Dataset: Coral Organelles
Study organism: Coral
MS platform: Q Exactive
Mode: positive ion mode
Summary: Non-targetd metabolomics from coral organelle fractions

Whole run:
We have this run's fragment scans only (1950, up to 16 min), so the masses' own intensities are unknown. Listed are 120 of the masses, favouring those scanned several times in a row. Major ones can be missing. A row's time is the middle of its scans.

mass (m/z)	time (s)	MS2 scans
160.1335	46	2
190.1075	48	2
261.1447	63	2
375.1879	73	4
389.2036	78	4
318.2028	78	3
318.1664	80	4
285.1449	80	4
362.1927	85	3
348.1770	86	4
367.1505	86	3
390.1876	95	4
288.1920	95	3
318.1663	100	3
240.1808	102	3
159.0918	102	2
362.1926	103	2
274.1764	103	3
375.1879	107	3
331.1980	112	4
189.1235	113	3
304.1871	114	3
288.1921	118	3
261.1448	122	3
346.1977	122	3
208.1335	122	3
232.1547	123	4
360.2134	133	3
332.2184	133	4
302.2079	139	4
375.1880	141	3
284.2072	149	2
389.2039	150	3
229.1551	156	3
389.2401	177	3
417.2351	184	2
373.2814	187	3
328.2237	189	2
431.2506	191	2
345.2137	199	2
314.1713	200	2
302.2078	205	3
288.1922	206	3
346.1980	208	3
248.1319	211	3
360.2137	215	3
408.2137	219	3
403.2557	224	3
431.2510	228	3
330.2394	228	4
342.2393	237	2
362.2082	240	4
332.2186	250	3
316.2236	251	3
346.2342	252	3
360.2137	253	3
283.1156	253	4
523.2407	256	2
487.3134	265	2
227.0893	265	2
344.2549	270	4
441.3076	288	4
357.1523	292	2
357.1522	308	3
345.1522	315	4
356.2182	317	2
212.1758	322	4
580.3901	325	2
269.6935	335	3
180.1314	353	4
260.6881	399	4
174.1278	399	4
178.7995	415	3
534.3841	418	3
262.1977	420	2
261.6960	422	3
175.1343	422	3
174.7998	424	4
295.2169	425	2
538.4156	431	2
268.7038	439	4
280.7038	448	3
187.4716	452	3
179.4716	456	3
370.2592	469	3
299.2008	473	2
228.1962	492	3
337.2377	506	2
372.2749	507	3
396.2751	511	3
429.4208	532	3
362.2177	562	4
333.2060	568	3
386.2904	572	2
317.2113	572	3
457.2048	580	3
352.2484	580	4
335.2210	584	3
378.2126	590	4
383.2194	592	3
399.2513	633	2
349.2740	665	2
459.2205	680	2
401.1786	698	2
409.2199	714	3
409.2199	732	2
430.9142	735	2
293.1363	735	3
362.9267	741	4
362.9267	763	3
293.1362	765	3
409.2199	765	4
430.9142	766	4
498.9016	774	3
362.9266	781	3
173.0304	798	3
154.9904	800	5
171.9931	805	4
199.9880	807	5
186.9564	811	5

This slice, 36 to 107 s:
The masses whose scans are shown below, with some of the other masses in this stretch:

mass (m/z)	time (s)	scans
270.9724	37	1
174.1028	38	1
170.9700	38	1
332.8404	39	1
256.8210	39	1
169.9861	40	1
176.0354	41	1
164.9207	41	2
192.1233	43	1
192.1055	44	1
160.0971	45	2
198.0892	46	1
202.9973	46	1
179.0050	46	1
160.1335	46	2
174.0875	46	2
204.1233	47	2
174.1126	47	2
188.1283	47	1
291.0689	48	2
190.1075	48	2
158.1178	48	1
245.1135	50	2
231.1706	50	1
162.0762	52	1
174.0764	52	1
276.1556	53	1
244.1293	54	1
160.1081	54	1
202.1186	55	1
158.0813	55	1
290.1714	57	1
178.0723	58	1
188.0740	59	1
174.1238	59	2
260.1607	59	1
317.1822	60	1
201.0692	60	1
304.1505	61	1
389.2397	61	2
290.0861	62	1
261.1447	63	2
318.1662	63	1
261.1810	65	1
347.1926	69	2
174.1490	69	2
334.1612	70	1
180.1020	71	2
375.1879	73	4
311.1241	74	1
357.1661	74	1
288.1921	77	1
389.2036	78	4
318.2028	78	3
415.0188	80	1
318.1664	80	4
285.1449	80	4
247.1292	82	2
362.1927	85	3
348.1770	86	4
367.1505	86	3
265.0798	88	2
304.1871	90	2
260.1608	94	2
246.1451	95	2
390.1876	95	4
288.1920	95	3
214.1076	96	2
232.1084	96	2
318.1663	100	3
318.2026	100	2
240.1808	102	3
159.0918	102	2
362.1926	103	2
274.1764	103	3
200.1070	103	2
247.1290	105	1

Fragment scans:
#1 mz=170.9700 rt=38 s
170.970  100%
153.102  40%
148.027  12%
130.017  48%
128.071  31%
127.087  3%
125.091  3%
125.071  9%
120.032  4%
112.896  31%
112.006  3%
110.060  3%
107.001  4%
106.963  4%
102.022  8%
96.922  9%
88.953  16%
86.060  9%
Unassigned.

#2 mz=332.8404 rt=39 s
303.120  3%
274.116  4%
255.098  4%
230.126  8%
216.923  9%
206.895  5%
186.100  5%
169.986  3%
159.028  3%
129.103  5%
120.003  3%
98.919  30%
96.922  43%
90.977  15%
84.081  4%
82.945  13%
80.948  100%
Reads as inorganic or metal-containing ion. Estimated probability 0.80.

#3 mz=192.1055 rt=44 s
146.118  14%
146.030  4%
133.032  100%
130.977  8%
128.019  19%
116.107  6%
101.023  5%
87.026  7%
Composition C8H18NO2S+; not identified further. Estimated probability 1.00.
Assigned peaks:
  m/z 87.026 C4H7S+
  m/z 116.107 C6H14NO+ loss of C2H4OS
  m/z 133.032 C5H9O2S+ loss of C3H9N
  m/z 146.118 C7H16NO2+ loss of CH2S

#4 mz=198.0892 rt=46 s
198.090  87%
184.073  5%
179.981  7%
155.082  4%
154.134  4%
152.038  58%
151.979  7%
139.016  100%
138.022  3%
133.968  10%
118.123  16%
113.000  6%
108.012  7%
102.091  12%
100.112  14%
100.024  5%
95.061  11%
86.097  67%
Composition C8H17KNO2+; not identified further. Another ion of the same compound would help confirm this. Estimated probability 0.97.
Assigned peaks:
  m/z 86.097 C5H12N+
  m/z 100.112 C6H14N+ loss of C2H3KO2
  m/z 102.091 C5H12NO+ loss of C3H5KO
  m/z 113.000 C3H6KO2+ loss of C5H11N
  m/z 118.123 C6H16NO+ loss of C2HKO
  m/z 139.016 C5H8KO2+ loss of C3H9N
  m/z 198.090 C8H17KNO2+ precursor

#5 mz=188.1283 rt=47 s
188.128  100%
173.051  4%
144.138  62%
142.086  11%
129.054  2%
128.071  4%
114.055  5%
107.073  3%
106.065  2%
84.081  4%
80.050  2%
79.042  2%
Composition C9H18NO3+; not identified further. Estimated probability 1.00.
Assigned peaks:
  m/z 84.081 C5H10N+
  m/z 114.055 C5H8NO2+ loss of C4H10O
  m/z 128.071 C6H10NO2+ loss of C3H8O
  m/z 142.086 C7H12NO2+ loss of C2H6O
  m/z 144.138 C8H18NO+ loss of CO2
  m/z 188.128 C9H18NO3+ precursor

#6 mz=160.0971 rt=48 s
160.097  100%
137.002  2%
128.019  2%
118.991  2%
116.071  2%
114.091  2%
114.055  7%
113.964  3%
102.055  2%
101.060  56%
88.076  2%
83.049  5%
Level 2: C2:0 N-Acyl 5-aminovaleric acid | C7H13NO3 | [M+H]+ | O=C(O)CCCCNC(C)=O. (Lipids and lipid-like molecules > Fatty Acyls).
Assigned peaks:
  m/z 83.049 C5H7O+ loss of C2H7NO2
  m/z 88.076 C4H10NO+ (piece *CCNC(C)=O)
  m/z 101.060 C5H9O2+ (piece *CCCCC(=O)O)
  m/z 102.055 C4H8NO2+ loss of C3H6O
  m/z 114.055 C5H8NO2+ loss of C2H6O
  m/z 114.091 C6H12NO+ loss of CH2O2
  m/z 116.071 C5H10NO2+ loss of C2H4O
  m/z 160.097 C7H14NO3+ precursor

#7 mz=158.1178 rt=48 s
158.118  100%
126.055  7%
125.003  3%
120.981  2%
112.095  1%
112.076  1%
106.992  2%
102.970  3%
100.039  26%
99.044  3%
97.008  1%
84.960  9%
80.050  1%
C8H16NO2+; most likely C8H15NO2 as [M+H]+. No structure assigned. Estimated probability 0.72.
Assigned peaks:
  m/z 99.044 C5H7O2+ loss of C3H9N
  m/z 100.039 C4H6NO2+ loss of C4H10
  m/z 158.118 C8H16NO2+ precursor

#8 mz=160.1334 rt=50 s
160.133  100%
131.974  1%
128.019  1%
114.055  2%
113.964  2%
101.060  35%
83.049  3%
Composition C8H18NO2+; not identified further. Estimated probability 0.99.
Assigned peaks:
  m/z 83.049 C5H7O+
  m/z 101.060 C5H9O2+ loss of C3H9N
  m/z 160.133 C8H18NO2+ precursor

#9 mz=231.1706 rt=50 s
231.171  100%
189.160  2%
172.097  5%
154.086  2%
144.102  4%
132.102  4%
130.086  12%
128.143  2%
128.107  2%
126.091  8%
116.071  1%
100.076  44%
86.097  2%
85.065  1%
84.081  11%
Composition C11H23N2O3+; not identified further. Estimated probability 0.97.
Assigned peaks:
  m/z 84.081 C5H10N+
  m/z 86.097 C5H12N+
  m/z 100.076 C5H10NO+
  m/z 126.091 C7H12NO+
  m/z 128.107 C7H14NO+
  m/z 128.143 C8H18N+
  m/z 130.086 C6H12NO2+
  m/z 132.102 C6H14NO2+ loss of C5H9NO
  m/z 144.102 C7H14NO2+ loss of C4H9NO
  m/z 154.086 C8H12NO2+
  m/z 172.097 C8H14NO3+ loss of C3H9N
  m/z 189.160 C9H21N2O2+ loss of C2H2O
  m/z 231.171 C11H23N2O3+ precursor

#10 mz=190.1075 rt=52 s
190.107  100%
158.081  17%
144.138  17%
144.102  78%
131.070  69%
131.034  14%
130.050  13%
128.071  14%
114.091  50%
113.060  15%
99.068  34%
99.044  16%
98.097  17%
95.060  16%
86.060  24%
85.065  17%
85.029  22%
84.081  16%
Composition C8H16NO4+; not identified further. Estimated probability 1.00.
Assigned peaks:
  m/z 84.081 C5H10N+
  m/z 85.029 C4H5O2+
  m/z 85.065 C5H9O+
  m/z 86.060 C4H8NO+
  m/z 98.097 C6H12N+ loss of C2H4O4
  m/z 99.044 C5H7O2+ loss of C3H9NO2
  m/z 113.060 C6H9O2+ loss of C2H7NO2
  m/z 114.091 C6H12NO+ loss of C2H4O3
  m/z 128.071 C6H10NO2+ loss of C2H6O2
  m/z 130.050 C5H8NO3+ loss of C3H8O
  m/z 131.034 C5H7O4+ loss of C3H9N
  m/z 131.070 C6H11O3+ loss of C2H5NO
  m/z 144.102 C7H14NO2+ loss of CH2O2
  m/z 158.081 C7H12NO3+ loss of CH4O
  m/z 190.107 C8H16NO4+ precursor

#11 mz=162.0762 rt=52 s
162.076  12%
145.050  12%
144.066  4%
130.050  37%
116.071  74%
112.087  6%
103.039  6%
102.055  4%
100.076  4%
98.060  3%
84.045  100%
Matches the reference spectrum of Glutamic acid gamma methyl ester. Formula C6H11NO4, ion [M+H]+, structure COC(=O)CCC(N)C(=O)O. A positional isomer or stereoisomer could give the same spectrum.
Assigned peaks:
  m/z 84.045 C4H6NO+ loss of C2H6O3
  m/z 98.060 C5H8NO+ loss of CH2O2 + H2O
  m/z 102.055 C4H8NO2+ (piece *CCC(N)C(=O)O)
  m/z 103.039 C4H7O3+ loss of C2H5NO
  m/z 116.071 C5H10NO2+ loss of CH2O2
  m/z 130.050 C5H8NO3+ loss of CH4O
  m/z 144.066 C6H10NO3+ loss of H2O
  m/z 145.050 C6H9O4+ loss of NH3
  m/z 162.076 C6H12NO4+ precursor

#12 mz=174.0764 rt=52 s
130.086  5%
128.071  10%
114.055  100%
C7H12NO4+; most likely C7H11NO4 as [M+H]+. No structure assigned. Estimated probability 0.92.
Assigned peaks:
  m/z 114.055 C5H8NO2+ loss of C2H4O2
  m/z 128.071 C6H10NO2+ loss of CH2O2
  m/z 130.086 C6H12NO2+ loss of CO2
Chance of each structure for C7H11NO4 [M+H]+:
  O=C(O)CCN1CCC1C(=O)O (in silico) 17%
  5-carboxymethylproline, O=C(O)CC1CCC(C(=O)O)N1 4%
  not listed 79%

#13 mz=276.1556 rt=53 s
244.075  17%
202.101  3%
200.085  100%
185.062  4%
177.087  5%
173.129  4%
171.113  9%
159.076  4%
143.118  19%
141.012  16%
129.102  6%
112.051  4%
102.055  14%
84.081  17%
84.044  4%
Composition C11H22N3O5+; not identified further. A better scan would help confirm this. Some main peaks are unassigned, so the spectrum may be mixed.

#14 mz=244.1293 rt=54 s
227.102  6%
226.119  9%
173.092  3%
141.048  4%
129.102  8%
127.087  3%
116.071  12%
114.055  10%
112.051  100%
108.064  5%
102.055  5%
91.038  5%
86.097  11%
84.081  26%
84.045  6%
C10H18N3O4+; most likely C10H17N3O4 as [M+H]+. No structure assigned. Estimated probability 0.84.
Assigned peaks:
  m/z 84.045 C4H6NO+
  m/z 84.081 C5H10N+
  m/z 86.097 C5H12N+
  m/z 102.055 C4H8NO2+
  m/z 112.051 C4H6N3O+
  m/z 116.071 C5H10NO2+
  m/z 129.102 C6H13N2O+
  m/z 226.119 C10H16N3O3+ loss of H2O
  m/z 227.102 C10H15N2O4+ loss of NH3

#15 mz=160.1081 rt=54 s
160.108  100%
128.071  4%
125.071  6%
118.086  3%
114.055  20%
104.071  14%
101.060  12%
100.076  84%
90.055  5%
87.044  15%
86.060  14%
C6H14N3O2+; most likely C6H13N3O2 as [M+H]+. No structure assigned. Estimated probability 0.99.
Assigned peaks:
  m/z 86.060 C4H8NO+ loss of C2H6N2O
  m/z 87.044 C4H7O2+ loss of C2H7N3
  m/z 90.055 C3H8NO2+ loss of C3H6N2
  m/z 100.076 C5H10NO+ loss of CH4N2O
  m/z 101.060 C5H9O2+ loss of CH5N3
  m/z 104.071 C4H10NO2+ loss of C2H4N2
  m/z 114.055 C5H8NO2+ loss of CH6N2
  m/z 125.071 C6H9N2O+ loss of H2O + NH3
  m/z 160.108 C6H14N3O2+ precursor

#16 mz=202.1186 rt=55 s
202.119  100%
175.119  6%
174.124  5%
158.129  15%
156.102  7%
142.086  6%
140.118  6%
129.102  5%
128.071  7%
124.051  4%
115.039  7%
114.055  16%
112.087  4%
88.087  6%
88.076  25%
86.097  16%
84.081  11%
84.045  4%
C8H16N3O3+; most likely C8H15N3O3 as [M+H]+. No structure assigned. Estimated probability 0.78.
Assigned peaks:
  m/z 84.045 C4H6NO+
  m/z 84.081 C5H10N+
  m/z 86.097 C5H12N+
  m/z 88.076 C4H10NO+
  m/z 88.087 C3H10N3+
  m/z 112.087 C5H10N3+ loss of C3H6O3
  m/z 114.055 C5H8NO2+ loss of C3H8N2O
  m/z 115.039 C5H7O3+ loss of C3H9N3
  m/z 124.051 C5H6N3O+
  m/z 128.071 C6H10NO2+ loss of C2H6N2O
  m/z 129.102 C6H13N2O+ loss of C2H3NO2
  m/z 140.118 C7H14N3+ loss of CH2O3
  m/z 142.086 C7H12NO2+ loss of CH4N2O
  m/z 158.129 C7H16N3O+ loss of CO2
  m/z 174.124 C7H16N3O2+ loss of CO
  m/z 202.119 C8H16N3O3+ precursor
Chance of each structure for C8H15N3O3 [M+H]+:
  5-(3,3'-dimethylguanidino)-2-oxopentanoate, CN=C(NC)NCCCC(=O)C(=O)O 35%
  2-Oxo-5-(3,3-dimethylguanidine-1-yl)pentanoic acid, CN(C)C(N)=NCCCC(=O)C(=O)O 4%
  not listed 61%

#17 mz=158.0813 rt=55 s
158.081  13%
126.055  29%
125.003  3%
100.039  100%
Composition C7H12NO3+; not identified further. Estimated probability 0.99.
Assigned peaks:
  m/z 100.039 C4H6NO2+ loss of C3H6O
  m/z 126.055 C6H8NO2+ loss of CH4O
  m/z 158.081 C7H12NO3+ precursor
Chance of each structure for C7H11NO3 [M+H]+:
  COCCOC(=O)CCC#N (in silico) 7%
  1-(1-methoxyethyl)pyrrole-2,5-diol, COC(C)n1c(O)ccc1O 3%
  not listed 90%

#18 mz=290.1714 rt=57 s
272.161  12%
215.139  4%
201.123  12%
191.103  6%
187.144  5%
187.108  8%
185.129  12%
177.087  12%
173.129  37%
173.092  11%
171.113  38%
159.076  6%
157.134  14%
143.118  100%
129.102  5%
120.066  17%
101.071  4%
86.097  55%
C12H24N3O5+; most likely C12H23N3O5 as [M+H]+. No structure assigned. Estimated probability 0.97.
Assigned peaks:
  m/z 86.097 C5H12N+
  m/z 101.071 C4H9N2O+
  m/z 120.066 C4H10NO3+
  m/z 129.102 C6H13N2O+
  m/z 143.118 C7H15N2O+
  m/z 157.134 C8H17N2O+
  m/z 159.076 C6H11N2O3+
  m/z 171.113 C8H15N2O2+
  m/z 173.092 C7H13N2O3+
  m/z 173.129 C8H17N2O2+
  m/z 177.087 C6H13N2O4+
  m/z 185.129 C9H17N2O2+
  m/z 187.108 C8H15N2O3+
  m/z 187.144 C9H19N2O2+
  m/z 191.103 C7H15N2O4+ loss of C5H9NO
  m/z 201.123 C9H17N2O3+ loss of C3H7NO2
  m/z 272.161 C12H22N3O4+ loss of H2O

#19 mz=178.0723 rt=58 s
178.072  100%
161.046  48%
C7H8N5O+; most likely C7H7N5O as [M+H]+. No structure assigned. Estimated probability 0.90.
Assigned peaks:
  m/z 161.046 C7H5N4O+ loss of NH3
  m/z 178.072 C7H8N5O+ precursor

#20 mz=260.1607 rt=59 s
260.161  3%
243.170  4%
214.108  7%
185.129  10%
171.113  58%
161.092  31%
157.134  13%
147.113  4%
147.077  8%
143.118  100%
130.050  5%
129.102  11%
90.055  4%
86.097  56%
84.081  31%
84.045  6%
C11H22N3O4+; most likely C11H21N3O4 as [M+H]+. No structure assigned. Estimated probability 0.94.
Assigned peaks:
  m/z 84.045 C4H6NO+
  m/z 84.081 C5H10N+
  m/z 86.097 C5H12N+
  m/z 129.102 C6H13N2O+
  m/z 130.050 C5H8NO3+
  m/z 143.118 C7H15N2O+
  m/z 147.077 C5H11N2O3+
  m/z 147.113 C6H15N2O2+
  m/z 157.134 C8H17N2O+
  m/z 161.092 C6H13N2O3+ loss of C5H9NO
  m/z 171.113 C8H15N2O2+ loss of C3H7NO2
  m/z 185.129 C9H17N2O2+ loss of C2H5NO2
  m/z 214.108 C10H16NO4+ loss of CH6N2
  m/z 260.161 C11H22N3O4+ precursor
Chance of each structure for C11H21N3O4 [M+H]+:
  Gly-Ile-Ala, CCC(C)C(NC(=O)CN)C(=O)NC(C)C(=O)O 22%
  Gly-Leu-Ala, CC(C)CC(NC(=O)CN)C(=O)NC(C)C(=O)O 6%
  Gly-Ala-Ile, CCC(C)C(NC(=O)C(C)NC(=O)CN)C(=O)O 5%
  not listed 67%

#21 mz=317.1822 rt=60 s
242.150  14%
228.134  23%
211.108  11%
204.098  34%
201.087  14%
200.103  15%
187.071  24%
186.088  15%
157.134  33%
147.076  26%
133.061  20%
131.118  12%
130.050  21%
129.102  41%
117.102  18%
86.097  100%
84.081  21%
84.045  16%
C13H25N4O5+; most likely C13H24N4O5 as [M+H]+. No structure assigned. Estimated probability 0.93.
Assigned peaks:
  m/z 84.045 C4H6NO+
  m/z 84.081 C5H10N+
  m/z 86.097 C5H12N+
  m/z 117.102 C5H13N2O+
  m/z 129.102 C6H13N2O+
  m/z 130.050 C5H8NO3+
  m/z 131.118 C6H15N2O+
  m/z 133.061 C4H9N2O3+
  m/z 147.076 C5H11N2O3+
  m/z 157.134 C8H17N2O+
  m/z 186.088 C7H12N3O3+
  m/z 187.071 C7H11N2O4+
  m/z 200.103 C8H14N3O3+
  m/z 201.087 C8H13N2O4+
  m/z 204.098 C7H14N3O4+
  m/z 211.108 C10H15N2O3+
  m/z 228.134 C10H18N3O3+ loss of C3H7NO2
  m/z 242.150 C11H20N3O3+ loss of C2H5NO2

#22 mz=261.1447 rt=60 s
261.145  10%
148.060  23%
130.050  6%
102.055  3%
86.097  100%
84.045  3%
[M+H]+, C11H20N2O5, CC(C)CC(N)C(=O)NC(CCC(=O)O)C(=O)O, Leu-Glu [level 2] The spectrum does not separate it from Isoleucylglutamate (CCC(C)C(N)C(=O)NC(CCC(=O)O)C(=O)O). Compound class: Organic acids and derivatives / Carboxylic acids and derivatives.
Assigned peaks:
  m/z 84.045 C4H6NO+
  m/z 86.097 C5H12N+
  m/z 102.055 C4H8NO2+
  m/z 130.050 C5H8NO3+
  m/z 148.060 C5H10NO4+
  m/z 261.145 C11H21N2O5+ precursor

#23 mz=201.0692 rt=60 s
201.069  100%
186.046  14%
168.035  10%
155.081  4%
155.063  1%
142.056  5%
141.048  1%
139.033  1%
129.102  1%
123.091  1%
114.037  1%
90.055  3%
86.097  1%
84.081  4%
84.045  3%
C8H13N2O2S+; most likely C8H12N2O2S as [M+H]+. No structure assigned. Estimated probability 0.87.
Assigned peaks:
  m/z 84.045 C4H6NO+
  m/z 84.081 C5H10N+
  m/z 86.097 C5H12N+
  m/z 90.055 C3H8NO2+
  m/z 123.091 C7H11N2+ loss of CH2O2S
  m/z 129.102 C6H13N2O+ loss of C2OS
  m/z 139.033 C6H7N2S+ loss of C2H6O2
  m/z 141.048 C6H9N2S+ loss of C2H4O2
  m/z 155.063 C7H11N2S+ loss of CH2O2
  m/z 155.081 C7H11N2O2+ loss of CH2S
  m/z 168.035 C7H8N2OS+•
  m/z 186.046 C7H10N2O2S+•
  m/z 201.069 C8H13N2O2S+ precursor

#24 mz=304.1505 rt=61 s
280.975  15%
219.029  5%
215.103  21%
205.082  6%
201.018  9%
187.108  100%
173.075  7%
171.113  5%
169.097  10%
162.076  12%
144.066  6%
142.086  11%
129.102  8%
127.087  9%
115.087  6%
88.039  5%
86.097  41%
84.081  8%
C12H22N3O6+; most likely C12H21N3O6 as [M+H]+. No structure assigned. Estimated probability 1.00.
Assigned peaks:
  m/z 84.081 C5H10N+
  m/z 86.097 C5H12N+
  m/z 88.039 C3H6NO2+
  m/z 115.087 C5H11N2O+
  m/z 127.087 C6H11N2O+
  m/z 129.102 C6H13N2O+
  m/z 142.086 C7H12NO2+
  m/z 144.066 C6H10NO3+
  m/z 162.076 C6H12NO4+
  m/z 169.097 C8H13N2O2+
  m/z 171.113 C8H15N2O2+
  m/z 187.108 C8H15N2O3+
  m/z 205.082 C7H13N2O5+ loss of C5H9NO
  m/z 215.103 C9H15N2O4+ loss of C3H7NO2

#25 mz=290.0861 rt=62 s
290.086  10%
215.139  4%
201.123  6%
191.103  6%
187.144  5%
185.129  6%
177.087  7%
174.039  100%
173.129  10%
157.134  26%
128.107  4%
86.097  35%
C10H13N5NaO4+; most likely C10H13N5O4 as [M+Na]+. No structure assigned. Estimated probability 0.98.
Assigned peaks:
  m/z 174.039 C5H5N5NaO+
  m/z 290.086 C10H13N5NaO4+ precursor
Chance of each structure for C10H13N5O4 [M+Na]+:
  2'-Deoxyguanosine, N=c1nc(O)c2ncn(C3CC(O)C(CO)O3)c2[nH]1 36%
  Nc1nc(=O)c2ncn(C3OC(CO)CC3O)c2[nH]1 5%
  not listed 59%

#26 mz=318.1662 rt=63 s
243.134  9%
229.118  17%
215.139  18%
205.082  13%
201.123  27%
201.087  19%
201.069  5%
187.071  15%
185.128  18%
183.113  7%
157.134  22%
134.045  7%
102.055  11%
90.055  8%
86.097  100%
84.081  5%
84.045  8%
C13H24N3O6+; most likely C13H23N3O6 as [M+H]+. No structure assigned. Estimated probability 1.00. Likely class: Polypeptides.
Assigned peaks:
  m/z 84.045 C4H6NO+
  m/z 84.081 C5H10N+
  m/z 86.097 C5H12N+
  m/z 90.055 C3H8NO2+
  m/z 102.055 C4H8NO2+
  m/z 134.045 C4H8NO4+
  m/z 157.134 C8H17N2O+
  m/z 183.113 C9H15N2O2+
  m/z 185.128 C9H17N2O2+
  m/z 187.071 C7H11N2O4+
  m/z 201.087 C8H13N2O4+
  m/z 201.123 C9H17N2O3+
  m/z 205.082 C7H13N2O5+
  m/z 215.139 C10H19N2O3+
  m/z 229.118 C10H17N2O4+ loss of C3H7NO2
  m/z 243.134 C11H19N2O4+ loss of C2H5NO2

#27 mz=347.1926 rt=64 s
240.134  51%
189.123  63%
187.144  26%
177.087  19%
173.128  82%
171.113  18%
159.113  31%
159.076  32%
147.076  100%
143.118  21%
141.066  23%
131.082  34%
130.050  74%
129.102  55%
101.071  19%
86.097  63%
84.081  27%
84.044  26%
C14H27N4O6+; most likely C14H26N4O6 as [M+H]+. No structure assigned. Estimated probability 0.99.
Assigned peaks:
  m/z 84.044 C4H6NO+
  m/z 84.081 C5H10N+
  m/z 86.097 C5H12N+
  m/z 101.071 C4H9N2O+
  m/z 129.102 C6H13N2O+
  m/z 130.050 C5H8NO3+
  m/z 131.082 C5H11N2O2+
  m/z 141.066 C6H9N2O2+
  m/z 143.118 C7H15N2O+
  m/z 147.076 C5H11N2O3+
  m/z 159.076 C6H11N2O3+
  m/z 159.113 C7H15N2O2+
  m/z 171.113 C8H15N2O2+
  m/z 173.128 C8H17N2O2+
  m/z 177.087 C6H13N2O4+
  m/z 187.144 C9H19N2O2+
  m/z 189.123 C8H17N2O3+
  m/z 240.134 C11H18N3O3+

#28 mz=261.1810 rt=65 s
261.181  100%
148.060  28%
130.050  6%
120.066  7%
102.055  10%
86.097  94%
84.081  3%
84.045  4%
Composition C12H25N2O4+; not identified further. Estimated probability 0.99. Likely class: Carboxylic acids and derivatives.
Assigned peaks:
  m/z 84.045 C4H6NO+
  m/z 86.097 C5H12N+
  m/z 102.055 C4H8NO2+
  m/z 120.066 C4H10NO3+
  m/z 130.050 C5H8NO3+
  m/z 148.060 C5H10NO4+
  m/z 261.181 C12H25N2O4+ precursor

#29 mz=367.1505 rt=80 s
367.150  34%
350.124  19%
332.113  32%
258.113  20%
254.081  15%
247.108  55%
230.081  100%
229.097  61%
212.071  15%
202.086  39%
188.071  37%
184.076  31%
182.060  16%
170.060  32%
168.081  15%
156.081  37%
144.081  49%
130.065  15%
Mass differences fit NH3 to 350.124, H2O + NH3 to 332.113. Formula candidates: C17H23N2O7+ 0.92. The first would be C17H22N2O7 as [M+H]+. Under C17H23N2O7+: assigned product ions: 350.124 C17H20NO7+, 332.113 C17H18NO6+, 258.113 C15H16NO3+, 254.081 C15H12NO3+, 247.108 C13H15N2O3+, 230.081 C13H12NO3+, 229.097 C13H13N2O2+, 202.086 C12H12NO2+, 188.071 C11H10NO2+, 184.076 C12H10NO+, 182.060 C12H8NO+, 170.060 C11H8NO+, 168.081 C12H10N+, 156.081 C11H10N+, 144.081 C10H10N+, 130.065 C9H8N+.

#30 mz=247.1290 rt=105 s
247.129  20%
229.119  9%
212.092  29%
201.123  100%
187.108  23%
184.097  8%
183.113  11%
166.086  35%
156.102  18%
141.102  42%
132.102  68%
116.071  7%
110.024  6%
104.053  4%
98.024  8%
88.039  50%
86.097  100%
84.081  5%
C10H19N2O5+; most likely C10H18N2O5 as [M+H]+. No structure assigned. Estimated probability 0.97. Likely class: Carboxylic acids and derivatives.
Assigned peaks:
  m/z 84.081 C5H10N+
  m/z 86.097 C5H12N+
  m/z 88.039 C3H6NO2+
  m/z 98.024 C4H4NO2+
  m/z 110.024 C5H4NO2+
  m/z 116.071 C5H10NO2+
  m/z 132.102 C6H14NO2+
  m/z 141.102 C7H13N2O+
  m/z 156.102 C8H14NO2+ loss of C2H5NO3
  m/z 166.086 C9H12NO2+
  m/z 183.113 C9H15N2O2+ loss of CH2O2 + H2O
  m/z 184.097 C9H14NO3+ loss of CH5NO2
  m/z 187.108 C8H15N2O3+ loss of C2H4O2
  m/z 201.123 C9H17N2O3+ loss of CH2O2
  m/z 212.092 C10H14NO4+ loss of H2O + NH3
  m/z 229.119 C10H17N2O4+ loss of H2O
  m/z 247.129 C10H19N2O5+ precursor

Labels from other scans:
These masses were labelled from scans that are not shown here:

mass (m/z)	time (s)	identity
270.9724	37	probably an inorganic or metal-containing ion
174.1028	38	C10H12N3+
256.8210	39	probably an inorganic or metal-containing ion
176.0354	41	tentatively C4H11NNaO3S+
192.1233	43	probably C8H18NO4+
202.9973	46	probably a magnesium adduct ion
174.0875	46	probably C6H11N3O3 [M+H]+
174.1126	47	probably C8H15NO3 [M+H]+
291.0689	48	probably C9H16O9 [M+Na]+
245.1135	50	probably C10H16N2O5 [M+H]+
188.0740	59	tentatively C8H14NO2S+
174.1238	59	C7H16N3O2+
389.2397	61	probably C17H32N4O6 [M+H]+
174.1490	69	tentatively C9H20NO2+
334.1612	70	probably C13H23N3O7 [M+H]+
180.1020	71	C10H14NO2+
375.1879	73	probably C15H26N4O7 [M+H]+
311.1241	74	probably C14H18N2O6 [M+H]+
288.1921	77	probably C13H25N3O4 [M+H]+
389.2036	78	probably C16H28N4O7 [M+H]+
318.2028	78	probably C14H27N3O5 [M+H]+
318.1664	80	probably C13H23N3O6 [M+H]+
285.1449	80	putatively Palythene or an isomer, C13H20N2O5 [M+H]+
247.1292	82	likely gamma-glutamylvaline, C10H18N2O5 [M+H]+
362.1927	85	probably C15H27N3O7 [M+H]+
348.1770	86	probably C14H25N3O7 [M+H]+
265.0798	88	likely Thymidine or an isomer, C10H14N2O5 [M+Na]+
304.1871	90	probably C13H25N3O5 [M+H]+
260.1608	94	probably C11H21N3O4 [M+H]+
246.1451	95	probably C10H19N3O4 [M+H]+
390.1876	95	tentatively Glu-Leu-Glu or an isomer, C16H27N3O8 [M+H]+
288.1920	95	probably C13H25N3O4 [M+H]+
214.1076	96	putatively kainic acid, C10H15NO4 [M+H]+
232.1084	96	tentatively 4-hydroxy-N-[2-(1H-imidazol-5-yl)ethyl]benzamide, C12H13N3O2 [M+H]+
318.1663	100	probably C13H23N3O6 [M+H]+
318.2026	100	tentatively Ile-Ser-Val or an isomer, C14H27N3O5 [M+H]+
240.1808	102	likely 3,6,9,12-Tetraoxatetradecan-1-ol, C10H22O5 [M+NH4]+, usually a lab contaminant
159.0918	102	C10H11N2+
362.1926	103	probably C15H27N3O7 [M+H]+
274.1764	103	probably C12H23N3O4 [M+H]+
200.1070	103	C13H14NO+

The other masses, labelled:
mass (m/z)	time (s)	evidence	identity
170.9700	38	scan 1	unknown
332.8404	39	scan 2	probably an inorganic or metal-containing ion
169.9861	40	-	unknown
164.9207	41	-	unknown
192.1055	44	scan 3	C8H18NO2S+
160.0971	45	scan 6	putatively C2:0 N-Acyl 5-aminovaleric acid, C7H13NO3 [M+H]+
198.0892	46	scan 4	probably C8H17KNO2+
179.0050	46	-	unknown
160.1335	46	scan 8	C8H18NO2+
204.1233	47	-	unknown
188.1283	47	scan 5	C9H18NO3+
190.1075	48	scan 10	C8H16NO4+
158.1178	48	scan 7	probably C8H15NO2 [M+H]+
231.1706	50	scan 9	C11H23N2O3+
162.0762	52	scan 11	putatively Glutamic acid gamma methyl ester, C6H11NO4 [M+H]+
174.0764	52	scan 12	probably C7H11NO4 [M+H]+
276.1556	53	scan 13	probably C11H22N3O5+ (the spectrum may be mixed)
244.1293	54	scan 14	probably C10H17N3O4 [M+H]+
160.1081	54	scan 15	probably C6H13N3O2 [M+H]+
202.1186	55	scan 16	probably C8H15N3O3 [M+H]+
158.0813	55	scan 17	C7H12NO3+
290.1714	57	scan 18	probably C12H23N3O5 [M+H]+
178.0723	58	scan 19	probably C7H7N5O [M+H]+
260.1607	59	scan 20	probably C11H21N3O4 [M+H]+
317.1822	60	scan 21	probably C13H24N4O5 [M+H]+
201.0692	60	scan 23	probably C8H12N2O2S [M+H]+
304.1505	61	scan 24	probably C12H21N3O6 [M+H]+
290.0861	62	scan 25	probably C10H13N5O4 [M+Na]+
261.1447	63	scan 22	putatively Leu-Glu or an isomer, C11H20N2O5 [M+H]+
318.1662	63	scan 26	probably C13H23N3O6 [M+H]+
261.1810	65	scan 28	C12H25N2O4+
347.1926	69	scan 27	probably C14H26N4O6 [M+H]+
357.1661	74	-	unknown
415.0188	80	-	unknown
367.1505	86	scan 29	unknown
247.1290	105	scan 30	probably C10H18N2O5 [M+H]+